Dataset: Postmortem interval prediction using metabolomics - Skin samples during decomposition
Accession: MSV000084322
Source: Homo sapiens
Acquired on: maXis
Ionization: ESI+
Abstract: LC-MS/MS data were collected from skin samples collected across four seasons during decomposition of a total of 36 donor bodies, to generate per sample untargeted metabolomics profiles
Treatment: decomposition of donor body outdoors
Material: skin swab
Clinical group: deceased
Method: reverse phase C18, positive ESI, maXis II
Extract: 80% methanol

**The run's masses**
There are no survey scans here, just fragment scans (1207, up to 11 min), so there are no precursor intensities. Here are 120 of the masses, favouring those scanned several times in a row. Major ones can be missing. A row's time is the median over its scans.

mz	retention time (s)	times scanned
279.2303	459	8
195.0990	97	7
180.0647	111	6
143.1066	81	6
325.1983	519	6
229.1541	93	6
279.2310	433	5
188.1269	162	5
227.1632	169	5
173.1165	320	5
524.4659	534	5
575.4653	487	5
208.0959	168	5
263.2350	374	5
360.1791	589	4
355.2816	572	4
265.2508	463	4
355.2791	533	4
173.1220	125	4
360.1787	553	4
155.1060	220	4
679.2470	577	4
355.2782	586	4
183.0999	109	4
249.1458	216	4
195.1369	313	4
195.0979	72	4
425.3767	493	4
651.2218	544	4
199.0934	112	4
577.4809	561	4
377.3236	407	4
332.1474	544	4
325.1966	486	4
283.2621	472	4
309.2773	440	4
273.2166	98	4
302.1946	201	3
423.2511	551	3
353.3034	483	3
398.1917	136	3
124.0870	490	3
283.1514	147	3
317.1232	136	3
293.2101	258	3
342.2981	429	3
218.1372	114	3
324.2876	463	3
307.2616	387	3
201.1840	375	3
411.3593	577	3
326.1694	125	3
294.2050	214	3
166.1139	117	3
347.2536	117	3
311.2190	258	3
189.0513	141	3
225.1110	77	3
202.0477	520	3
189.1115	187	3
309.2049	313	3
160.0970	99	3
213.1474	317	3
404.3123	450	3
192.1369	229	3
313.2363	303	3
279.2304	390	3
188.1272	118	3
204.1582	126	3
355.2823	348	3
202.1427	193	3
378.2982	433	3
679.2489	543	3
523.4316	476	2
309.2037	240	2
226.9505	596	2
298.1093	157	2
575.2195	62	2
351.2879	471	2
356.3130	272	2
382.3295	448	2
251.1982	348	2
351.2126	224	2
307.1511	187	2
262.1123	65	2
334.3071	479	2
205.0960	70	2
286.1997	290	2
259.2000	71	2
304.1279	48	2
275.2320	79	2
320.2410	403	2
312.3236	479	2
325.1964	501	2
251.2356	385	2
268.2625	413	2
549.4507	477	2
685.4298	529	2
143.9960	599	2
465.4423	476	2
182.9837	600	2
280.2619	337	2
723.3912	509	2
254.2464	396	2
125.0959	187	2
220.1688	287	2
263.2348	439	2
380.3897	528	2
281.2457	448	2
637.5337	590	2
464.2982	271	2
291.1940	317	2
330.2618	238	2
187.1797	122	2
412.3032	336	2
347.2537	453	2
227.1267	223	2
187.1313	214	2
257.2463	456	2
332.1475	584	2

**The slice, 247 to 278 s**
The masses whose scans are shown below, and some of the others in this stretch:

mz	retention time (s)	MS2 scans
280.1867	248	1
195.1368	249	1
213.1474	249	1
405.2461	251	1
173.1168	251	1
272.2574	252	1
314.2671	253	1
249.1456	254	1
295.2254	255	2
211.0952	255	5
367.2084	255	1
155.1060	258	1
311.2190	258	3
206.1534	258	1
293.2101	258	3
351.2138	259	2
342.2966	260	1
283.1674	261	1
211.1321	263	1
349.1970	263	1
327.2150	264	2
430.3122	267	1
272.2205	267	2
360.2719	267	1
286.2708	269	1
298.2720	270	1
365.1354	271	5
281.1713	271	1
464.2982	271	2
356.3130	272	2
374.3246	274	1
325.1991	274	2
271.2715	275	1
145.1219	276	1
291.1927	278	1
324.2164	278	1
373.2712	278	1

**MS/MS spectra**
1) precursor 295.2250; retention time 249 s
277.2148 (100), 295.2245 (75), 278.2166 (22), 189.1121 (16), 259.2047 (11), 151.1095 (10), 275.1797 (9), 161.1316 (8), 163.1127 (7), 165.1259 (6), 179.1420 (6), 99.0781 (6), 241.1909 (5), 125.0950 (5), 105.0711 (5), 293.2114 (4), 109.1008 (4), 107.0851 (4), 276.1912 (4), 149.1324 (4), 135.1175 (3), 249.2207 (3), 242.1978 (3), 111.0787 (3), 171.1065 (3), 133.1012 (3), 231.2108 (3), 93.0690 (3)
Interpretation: The ion is C18H31O3+. Confidence 0.99.
Annotated peaks:
  295.2245 C18H31O3+ precursor
  277.2148 C18H29O2+ (H2O lost)
  259.2047 C18H27O+ (2 H2O lost)
  179.1420 C12H19O+
  165.1259 C11H17O+
  163.1127 C11H15O+
  161.1316 C12H17+
  125.0950 C8H13O+
  105.0711 C8H9+

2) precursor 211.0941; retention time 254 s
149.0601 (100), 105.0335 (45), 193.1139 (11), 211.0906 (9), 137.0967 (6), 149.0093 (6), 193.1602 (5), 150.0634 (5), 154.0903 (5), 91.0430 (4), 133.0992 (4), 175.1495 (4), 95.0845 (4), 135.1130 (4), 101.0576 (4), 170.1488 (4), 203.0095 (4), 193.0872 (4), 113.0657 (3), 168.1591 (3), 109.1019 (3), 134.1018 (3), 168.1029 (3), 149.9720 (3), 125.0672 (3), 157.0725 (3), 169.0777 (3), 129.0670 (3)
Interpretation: Likely formula C11H14O4 ([M+H]+, ion C11H15O4+). This scan alone may not settle the call. Confidence 0.82.
Candidates for C11H14O4 [M+H]+, with the chance of each:
  2-(2-Hydroxyethoxy)ethyl benzoate, O=C(OCCOCCO)c1ccccc1: 0.22
  2-(methoxymethoxy)ethyl benzoate, COCOCCOC(=O)c1ccccc1: 0.04
  something else: 0.74
Annotated peaks:
  149.0601 C9H9O2+ (C2H6O2 lost)
  137.0967 C9H13O+ (C2H2O3 lost)
  105.0335 C7H5O+
  95.0845 C7H11+

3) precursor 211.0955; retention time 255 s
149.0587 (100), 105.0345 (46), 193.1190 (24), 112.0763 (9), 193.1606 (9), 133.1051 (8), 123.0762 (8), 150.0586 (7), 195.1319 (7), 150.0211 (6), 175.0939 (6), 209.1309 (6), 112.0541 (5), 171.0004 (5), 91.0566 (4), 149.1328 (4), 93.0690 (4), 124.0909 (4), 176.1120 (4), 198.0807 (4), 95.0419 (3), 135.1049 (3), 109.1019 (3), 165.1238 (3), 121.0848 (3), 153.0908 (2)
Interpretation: Likely formula C11H14O4 ([M+H]+, ion C11H15O4+). This scan alone may not settle the call. Confidence 0.82.
Candidates for C11H14O4 [M+H]+, with the chance of each:
  2-(2-Hydroxyethoxy)ethyl benzoate, O=C(OCCOCCO)c1ccccc1: 0.22
  2-(methoxymethoxy)ethyl benzoate, COCOCCOC(=O)c1ccccc1: 0.04
  something else: 0.74
Annotated peaks:
  149.0587 C9H9O2+ (C2H6O2 lost)
  105.0345 C7H5O+

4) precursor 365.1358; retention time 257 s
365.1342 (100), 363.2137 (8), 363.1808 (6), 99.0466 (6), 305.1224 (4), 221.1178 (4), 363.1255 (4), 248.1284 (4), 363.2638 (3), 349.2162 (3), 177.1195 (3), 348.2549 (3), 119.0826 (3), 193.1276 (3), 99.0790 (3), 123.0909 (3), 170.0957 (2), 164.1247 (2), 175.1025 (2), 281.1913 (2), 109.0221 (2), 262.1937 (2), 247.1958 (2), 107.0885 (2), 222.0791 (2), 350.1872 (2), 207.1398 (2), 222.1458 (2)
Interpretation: The ion is C20H22NaO5+. Another ion of the same compound would help confirm this.

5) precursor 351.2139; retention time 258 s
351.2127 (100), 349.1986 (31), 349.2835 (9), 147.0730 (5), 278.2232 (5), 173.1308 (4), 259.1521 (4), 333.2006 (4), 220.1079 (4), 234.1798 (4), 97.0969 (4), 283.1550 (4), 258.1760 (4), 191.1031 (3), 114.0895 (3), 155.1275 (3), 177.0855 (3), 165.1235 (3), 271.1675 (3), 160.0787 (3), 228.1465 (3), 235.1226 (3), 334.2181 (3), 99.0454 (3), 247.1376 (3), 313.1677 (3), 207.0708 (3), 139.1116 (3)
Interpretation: Ion formula probably C20H31O5+. This scan alone may not settle the call.

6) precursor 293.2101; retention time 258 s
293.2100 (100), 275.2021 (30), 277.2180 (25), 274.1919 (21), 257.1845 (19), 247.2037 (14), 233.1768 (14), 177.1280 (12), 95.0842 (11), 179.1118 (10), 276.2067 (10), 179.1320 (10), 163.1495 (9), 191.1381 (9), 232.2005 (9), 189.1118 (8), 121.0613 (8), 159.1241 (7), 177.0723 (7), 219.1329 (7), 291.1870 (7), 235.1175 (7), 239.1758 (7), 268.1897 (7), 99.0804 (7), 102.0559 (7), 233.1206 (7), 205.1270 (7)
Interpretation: The ion is C18H29O3+.

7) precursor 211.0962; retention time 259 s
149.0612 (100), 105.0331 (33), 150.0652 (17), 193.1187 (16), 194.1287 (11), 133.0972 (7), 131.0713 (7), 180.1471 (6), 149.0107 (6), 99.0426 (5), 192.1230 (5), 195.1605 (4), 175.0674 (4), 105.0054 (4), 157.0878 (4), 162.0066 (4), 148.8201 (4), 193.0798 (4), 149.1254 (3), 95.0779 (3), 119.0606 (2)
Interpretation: [M+H]+ of C11H14O4, probably 2-(2-Hydroxyethoxy)ethyl benzoate, O=C(OCCOCCO)c1ccccc1. Confidence 0.76. Likely class: Benzene and substituted derivatives. This scan alone may not settle the call.
Candidates for C11H14O4 [M+H]+, with the chance of each:
  2-(2-Hydroxyethoxy)ethyl benzoate, O=C(OCCOCCO)c1ccccc1: 0.76
  something else: 0.24
Annotated peaks:
  149.0612 C9H9O2+ (piece *CCOC(=O)c1ccccc1)
  131.0713 C6H11O3+ (C5H4O lost)
  105.0331 C7H5O+ benzoyl
  99.0426 C5H7O2+

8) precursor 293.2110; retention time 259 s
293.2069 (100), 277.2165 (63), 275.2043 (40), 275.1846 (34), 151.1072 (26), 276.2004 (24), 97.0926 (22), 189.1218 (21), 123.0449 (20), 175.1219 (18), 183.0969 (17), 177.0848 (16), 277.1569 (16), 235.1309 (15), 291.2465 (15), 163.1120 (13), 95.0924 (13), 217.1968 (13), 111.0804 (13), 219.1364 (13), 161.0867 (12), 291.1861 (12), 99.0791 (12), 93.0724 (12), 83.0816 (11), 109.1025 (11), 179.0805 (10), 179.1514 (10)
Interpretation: Fragments with one fitting formula: 109.1025 C8H13+.

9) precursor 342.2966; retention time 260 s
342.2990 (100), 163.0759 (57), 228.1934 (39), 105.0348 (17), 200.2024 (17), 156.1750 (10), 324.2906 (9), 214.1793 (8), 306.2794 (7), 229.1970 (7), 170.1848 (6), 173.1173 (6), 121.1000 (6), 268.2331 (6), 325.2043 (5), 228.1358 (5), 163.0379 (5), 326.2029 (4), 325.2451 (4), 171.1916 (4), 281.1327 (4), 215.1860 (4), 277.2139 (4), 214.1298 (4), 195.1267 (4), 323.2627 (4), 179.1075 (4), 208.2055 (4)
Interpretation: Fragments with one fitting formula: 156.1750 C10H22N+. Ranked ion formulas (unconfirmed): C20H40NO3+ 0.46.

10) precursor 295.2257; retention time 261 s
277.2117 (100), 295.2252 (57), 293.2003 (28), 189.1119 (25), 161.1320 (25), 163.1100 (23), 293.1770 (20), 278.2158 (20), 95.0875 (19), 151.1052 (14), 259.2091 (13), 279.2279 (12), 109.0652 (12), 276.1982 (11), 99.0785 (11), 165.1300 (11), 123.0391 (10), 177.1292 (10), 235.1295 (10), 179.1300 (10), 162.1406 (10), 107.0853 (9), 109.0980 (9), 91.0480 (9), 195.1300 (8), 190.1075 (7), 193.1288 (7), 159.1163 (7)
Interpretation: Ion formula probably C18H31O3+.

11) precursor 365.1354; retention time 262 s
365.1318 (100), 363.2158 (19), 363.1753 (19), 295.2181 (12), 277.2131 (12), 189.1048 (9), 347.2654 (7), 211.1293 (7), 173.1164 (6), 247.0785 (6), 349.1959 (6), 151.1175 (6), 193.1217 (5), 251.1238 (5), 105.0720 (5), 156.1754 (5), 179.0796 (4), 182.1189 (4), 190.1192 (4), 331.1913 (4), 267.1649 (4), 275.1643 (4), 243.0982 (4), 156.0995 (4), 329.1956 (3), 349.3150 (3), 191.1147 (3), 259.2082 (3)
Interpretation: Ion formula probably C20H22NaO5+. Another ion of the same compound would help confirm this.

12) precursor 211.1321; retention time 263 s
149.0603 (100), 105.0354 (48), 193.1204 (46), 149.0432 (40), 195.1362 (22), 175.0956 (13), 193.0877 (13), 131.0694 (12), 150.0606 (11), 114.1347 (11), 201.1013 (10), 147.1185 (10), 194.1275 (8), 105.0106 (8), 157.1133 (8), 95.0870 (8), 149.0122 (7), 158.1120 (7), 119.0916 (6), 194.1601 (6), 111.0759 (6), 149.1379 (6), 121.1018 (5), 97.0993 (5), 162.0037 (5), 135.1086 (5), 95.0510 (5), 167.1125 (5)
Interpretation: Fragments with one fitting formula: 121.1018 C9H13+, 95.0870 C7H11+.

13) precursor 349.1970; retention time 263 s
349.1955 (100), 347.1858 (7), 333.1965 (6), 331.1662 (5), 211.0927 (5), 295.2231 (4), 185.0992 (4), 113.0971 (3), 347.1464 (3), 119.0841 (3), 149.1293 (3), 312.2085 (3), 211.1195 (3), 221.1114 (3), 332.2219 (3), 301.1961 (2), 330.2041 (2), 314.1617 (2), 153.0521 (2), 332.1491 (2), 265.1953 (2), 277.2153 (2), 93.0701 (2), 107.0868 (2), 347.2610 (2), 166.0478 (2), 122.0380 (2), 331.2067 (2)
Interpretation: Ion formula probably C18H30NaO5+. Another ion of the same compound would help confirm this.

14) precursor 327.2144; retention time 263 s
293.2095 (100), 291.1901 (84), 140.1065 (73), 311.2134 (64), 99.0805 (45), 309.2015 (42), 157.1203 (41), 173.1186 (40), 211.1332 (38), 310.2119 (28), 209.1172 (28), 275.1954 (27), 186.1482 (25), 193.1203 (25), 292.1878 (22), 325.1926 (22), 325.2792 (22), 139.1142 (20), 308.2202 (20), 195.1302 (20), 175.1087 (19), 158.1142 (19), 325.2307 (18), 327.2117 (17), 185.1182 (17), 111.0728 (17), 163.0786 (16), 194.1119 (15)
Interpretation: Ion formula probably C18H31O5+. This scan alone may not settle the call. Much of the strong signal is not assigned to this ion.

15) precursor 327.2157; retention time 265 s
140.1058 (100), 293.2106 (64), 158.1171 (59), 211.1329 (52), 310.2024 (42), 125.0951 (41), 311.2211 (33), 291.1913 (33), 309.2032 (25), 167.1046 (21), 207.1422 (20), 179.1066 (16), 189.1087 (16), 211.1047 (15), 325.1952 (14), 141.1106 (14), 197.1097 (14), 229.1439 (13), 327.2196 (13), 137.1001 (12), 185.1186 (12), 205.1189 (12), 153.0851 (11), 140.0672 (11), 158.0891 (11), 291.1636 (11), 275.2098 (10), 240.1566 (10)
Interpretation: Ion formula probably C18H31O5+. This scan alone may not settle the call. Much of the strong signal is not assigned to this ion.

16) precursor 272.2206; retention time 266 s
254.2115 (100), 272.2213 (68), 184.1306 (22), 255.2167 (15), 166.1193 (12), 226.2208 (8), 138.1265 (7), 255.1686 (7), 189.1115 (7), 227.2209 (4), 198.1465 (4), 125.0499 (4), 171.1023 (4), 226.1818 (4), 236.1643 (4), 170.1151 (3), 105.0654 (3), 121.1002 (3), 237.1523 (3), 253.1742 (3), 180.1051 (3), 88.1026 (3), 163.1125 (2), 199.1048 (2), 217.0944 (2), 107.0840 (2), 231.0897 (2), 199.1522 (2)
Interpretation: Likely formula C15H29NO3 ([M+H]+, ion C15H30NO3+). Confidence 0.81.
Annotated peaks:
  272.2213 C15H30NO3+ precursor
  254.2115 C15H28NO2+ (H2O lost)
  171.1023 C9H15O3+
  138.1265 C9H16N+

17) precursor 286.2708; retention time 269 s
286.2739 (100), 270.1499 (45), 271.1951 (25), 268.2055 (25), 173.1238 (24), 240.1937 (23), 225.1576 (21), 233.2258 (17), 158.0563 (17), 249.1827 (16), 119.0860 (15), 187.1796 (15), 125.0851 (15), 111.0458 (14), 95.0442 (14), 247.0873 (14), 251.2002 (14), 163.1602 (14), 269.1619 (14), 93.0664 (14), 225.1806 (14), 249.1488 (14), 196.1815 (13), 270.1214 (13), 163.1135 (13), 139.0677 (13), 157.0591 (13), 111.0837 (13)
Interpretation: No annotation.

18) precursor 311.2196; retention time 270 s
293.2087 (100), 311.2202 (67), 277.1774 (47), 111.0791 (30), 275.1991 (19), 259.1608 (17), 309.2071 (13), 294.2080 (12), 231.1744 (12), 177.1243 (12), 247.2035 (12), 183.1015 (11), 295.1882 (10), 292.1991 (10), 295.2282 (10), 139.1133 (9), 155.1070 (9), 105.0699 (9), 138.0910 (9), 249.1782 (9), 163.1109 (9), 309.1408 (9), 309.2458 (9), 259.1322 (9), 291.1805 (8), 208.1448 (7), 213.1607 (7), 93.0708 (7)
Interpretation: Ion formula probably C18H31O4+. Confidence 0.58.
Annotated peaks:
  311.2202 C18H31O4+ precursor
  295.1882 C17H27O4+ (CH4 lost)
  293.2087 C18H29O3+ (H2O lost)
  277.1774 C17H25O3+
  275.1991 C18H27O2+ (2 H2O lost)
  247.2035 C17H27O+ (CH2O2 + H2O lost)
  231.1744 C16H23O+
  183.1015 C10H15O3+
  163.1109 C11H15O+
  155.1070 C9H15O2+
  139.1133 C9H15O+
  111.0791 C7H11O+
  105.0699 C8H9+
  93.0708 C7H9+

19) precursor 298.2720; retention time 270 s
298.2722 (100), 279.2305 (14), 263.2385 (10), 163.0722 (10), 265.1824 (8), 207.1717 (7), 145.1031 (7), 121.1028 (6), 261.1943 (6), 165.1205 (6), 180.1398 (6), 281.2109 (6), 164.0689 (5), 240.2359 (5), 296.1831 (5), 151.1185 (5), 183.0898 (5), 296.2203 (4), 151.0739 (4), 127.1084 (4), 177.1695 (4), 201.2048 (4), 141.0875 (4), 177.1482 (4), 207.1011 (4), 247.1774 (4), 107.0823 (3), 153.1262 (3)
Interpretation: Ion formula probably C18H36NO2+. This scan alone may not settle the call.

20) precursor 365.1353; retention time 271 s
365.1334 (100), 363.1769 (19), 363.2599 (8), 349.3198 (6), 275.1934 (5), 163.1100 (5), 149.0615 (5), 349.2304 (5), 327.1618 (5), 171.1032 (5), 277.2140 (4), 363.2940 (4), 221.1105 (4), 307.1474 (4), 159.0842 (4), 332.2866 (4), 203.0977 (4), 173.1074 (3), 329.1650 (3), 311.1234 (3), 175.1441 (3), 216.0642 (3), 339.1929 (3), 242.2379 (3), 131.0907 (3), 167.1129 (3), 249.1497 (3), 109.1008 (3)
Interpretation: The ion is C20H22NaO5+. Another ion of the same compound would help confirm this.

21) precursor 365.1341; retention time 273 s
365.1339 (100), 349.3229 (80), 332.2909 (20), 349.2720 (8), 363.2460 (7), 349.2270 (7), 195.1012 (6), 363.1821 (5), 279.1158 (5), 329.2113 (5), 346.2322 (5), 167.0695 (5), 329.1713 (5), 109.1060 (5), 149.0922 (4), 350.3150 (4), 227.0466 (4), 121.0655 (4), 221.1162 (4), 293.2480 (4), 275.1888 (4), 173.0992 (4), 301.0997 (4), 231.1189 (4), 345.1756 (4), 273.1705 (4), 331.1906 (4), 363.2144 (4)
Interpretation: Ion formula probably C20H22NaO5+. Another ion of the same compound would help confirm this.

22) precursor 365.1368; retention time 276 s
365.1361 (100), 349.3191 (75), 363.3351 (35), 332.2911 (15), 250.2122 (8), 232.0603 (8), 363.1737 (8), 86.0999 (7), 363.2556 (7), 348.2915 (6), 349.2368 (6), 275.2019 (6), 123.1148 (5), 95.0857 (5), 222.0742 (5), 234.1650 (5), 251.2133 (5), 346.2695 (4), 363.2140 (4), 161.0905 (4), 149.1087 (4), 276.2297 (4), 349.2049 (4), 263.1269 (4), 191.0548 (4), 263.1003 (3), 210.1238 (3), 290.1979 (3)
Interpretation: The ion is C20H22NaO5+. Another ion of the same compound would help confirm this.

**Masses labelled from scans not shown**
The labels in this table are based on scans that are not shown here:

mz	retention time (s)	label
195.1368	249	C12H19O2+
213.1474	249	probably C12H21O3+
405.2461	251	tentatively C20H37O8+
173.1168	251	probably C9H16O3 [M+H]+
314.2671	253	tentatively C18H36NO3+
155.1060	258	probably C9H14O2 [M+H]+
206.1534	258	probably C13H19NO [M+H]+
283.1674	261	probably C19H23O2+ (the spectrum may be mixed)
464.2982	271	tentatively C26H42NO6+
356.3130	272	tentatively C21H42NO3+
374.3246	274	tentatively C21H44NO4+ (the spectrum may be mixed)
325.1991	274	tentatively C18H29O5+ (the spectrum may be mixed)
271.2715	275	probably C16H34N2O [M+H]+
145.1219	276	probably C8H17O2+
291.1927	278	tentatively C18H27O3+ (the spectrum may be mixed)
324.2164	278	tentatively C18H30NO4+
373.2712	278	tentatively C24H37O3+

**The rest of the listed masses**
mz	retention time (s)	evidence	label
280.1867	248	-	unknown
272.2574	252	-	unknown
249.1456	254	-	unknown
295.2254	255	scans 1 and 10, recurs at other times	C18H31O3+ (perhaps background, or a peak's tail)
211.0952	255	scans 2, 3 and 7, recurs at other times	likely 2-(2-Hydroxyethoxy)ethyl benzoate, C11H14O4 [M+H]+, usually a lab contaminant (perhaps background, or a peak's tail)
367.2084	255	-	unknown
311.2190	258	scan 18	tentatively C18H31O4+
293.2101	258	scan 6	probably C18H29O3+
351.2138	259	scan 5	tentatively C20H31O5+
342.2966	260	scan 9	unknown
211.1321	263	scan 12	unknown
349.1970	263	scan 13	tentatively C18H30NaO5+
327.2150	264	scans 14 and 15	tentatively C18H31O5+ (the spectrum may be mixed)
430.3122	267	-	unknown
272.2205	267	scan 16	probably C15H29NO3 [M+H]+
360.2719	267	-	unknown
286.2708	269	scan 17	unknown
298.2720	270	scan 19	tentatively C18H36NO2+
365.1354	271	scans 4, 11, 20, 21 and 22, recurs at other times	probably C20H22NaO5+ (perhaps background, or a peak's tail)
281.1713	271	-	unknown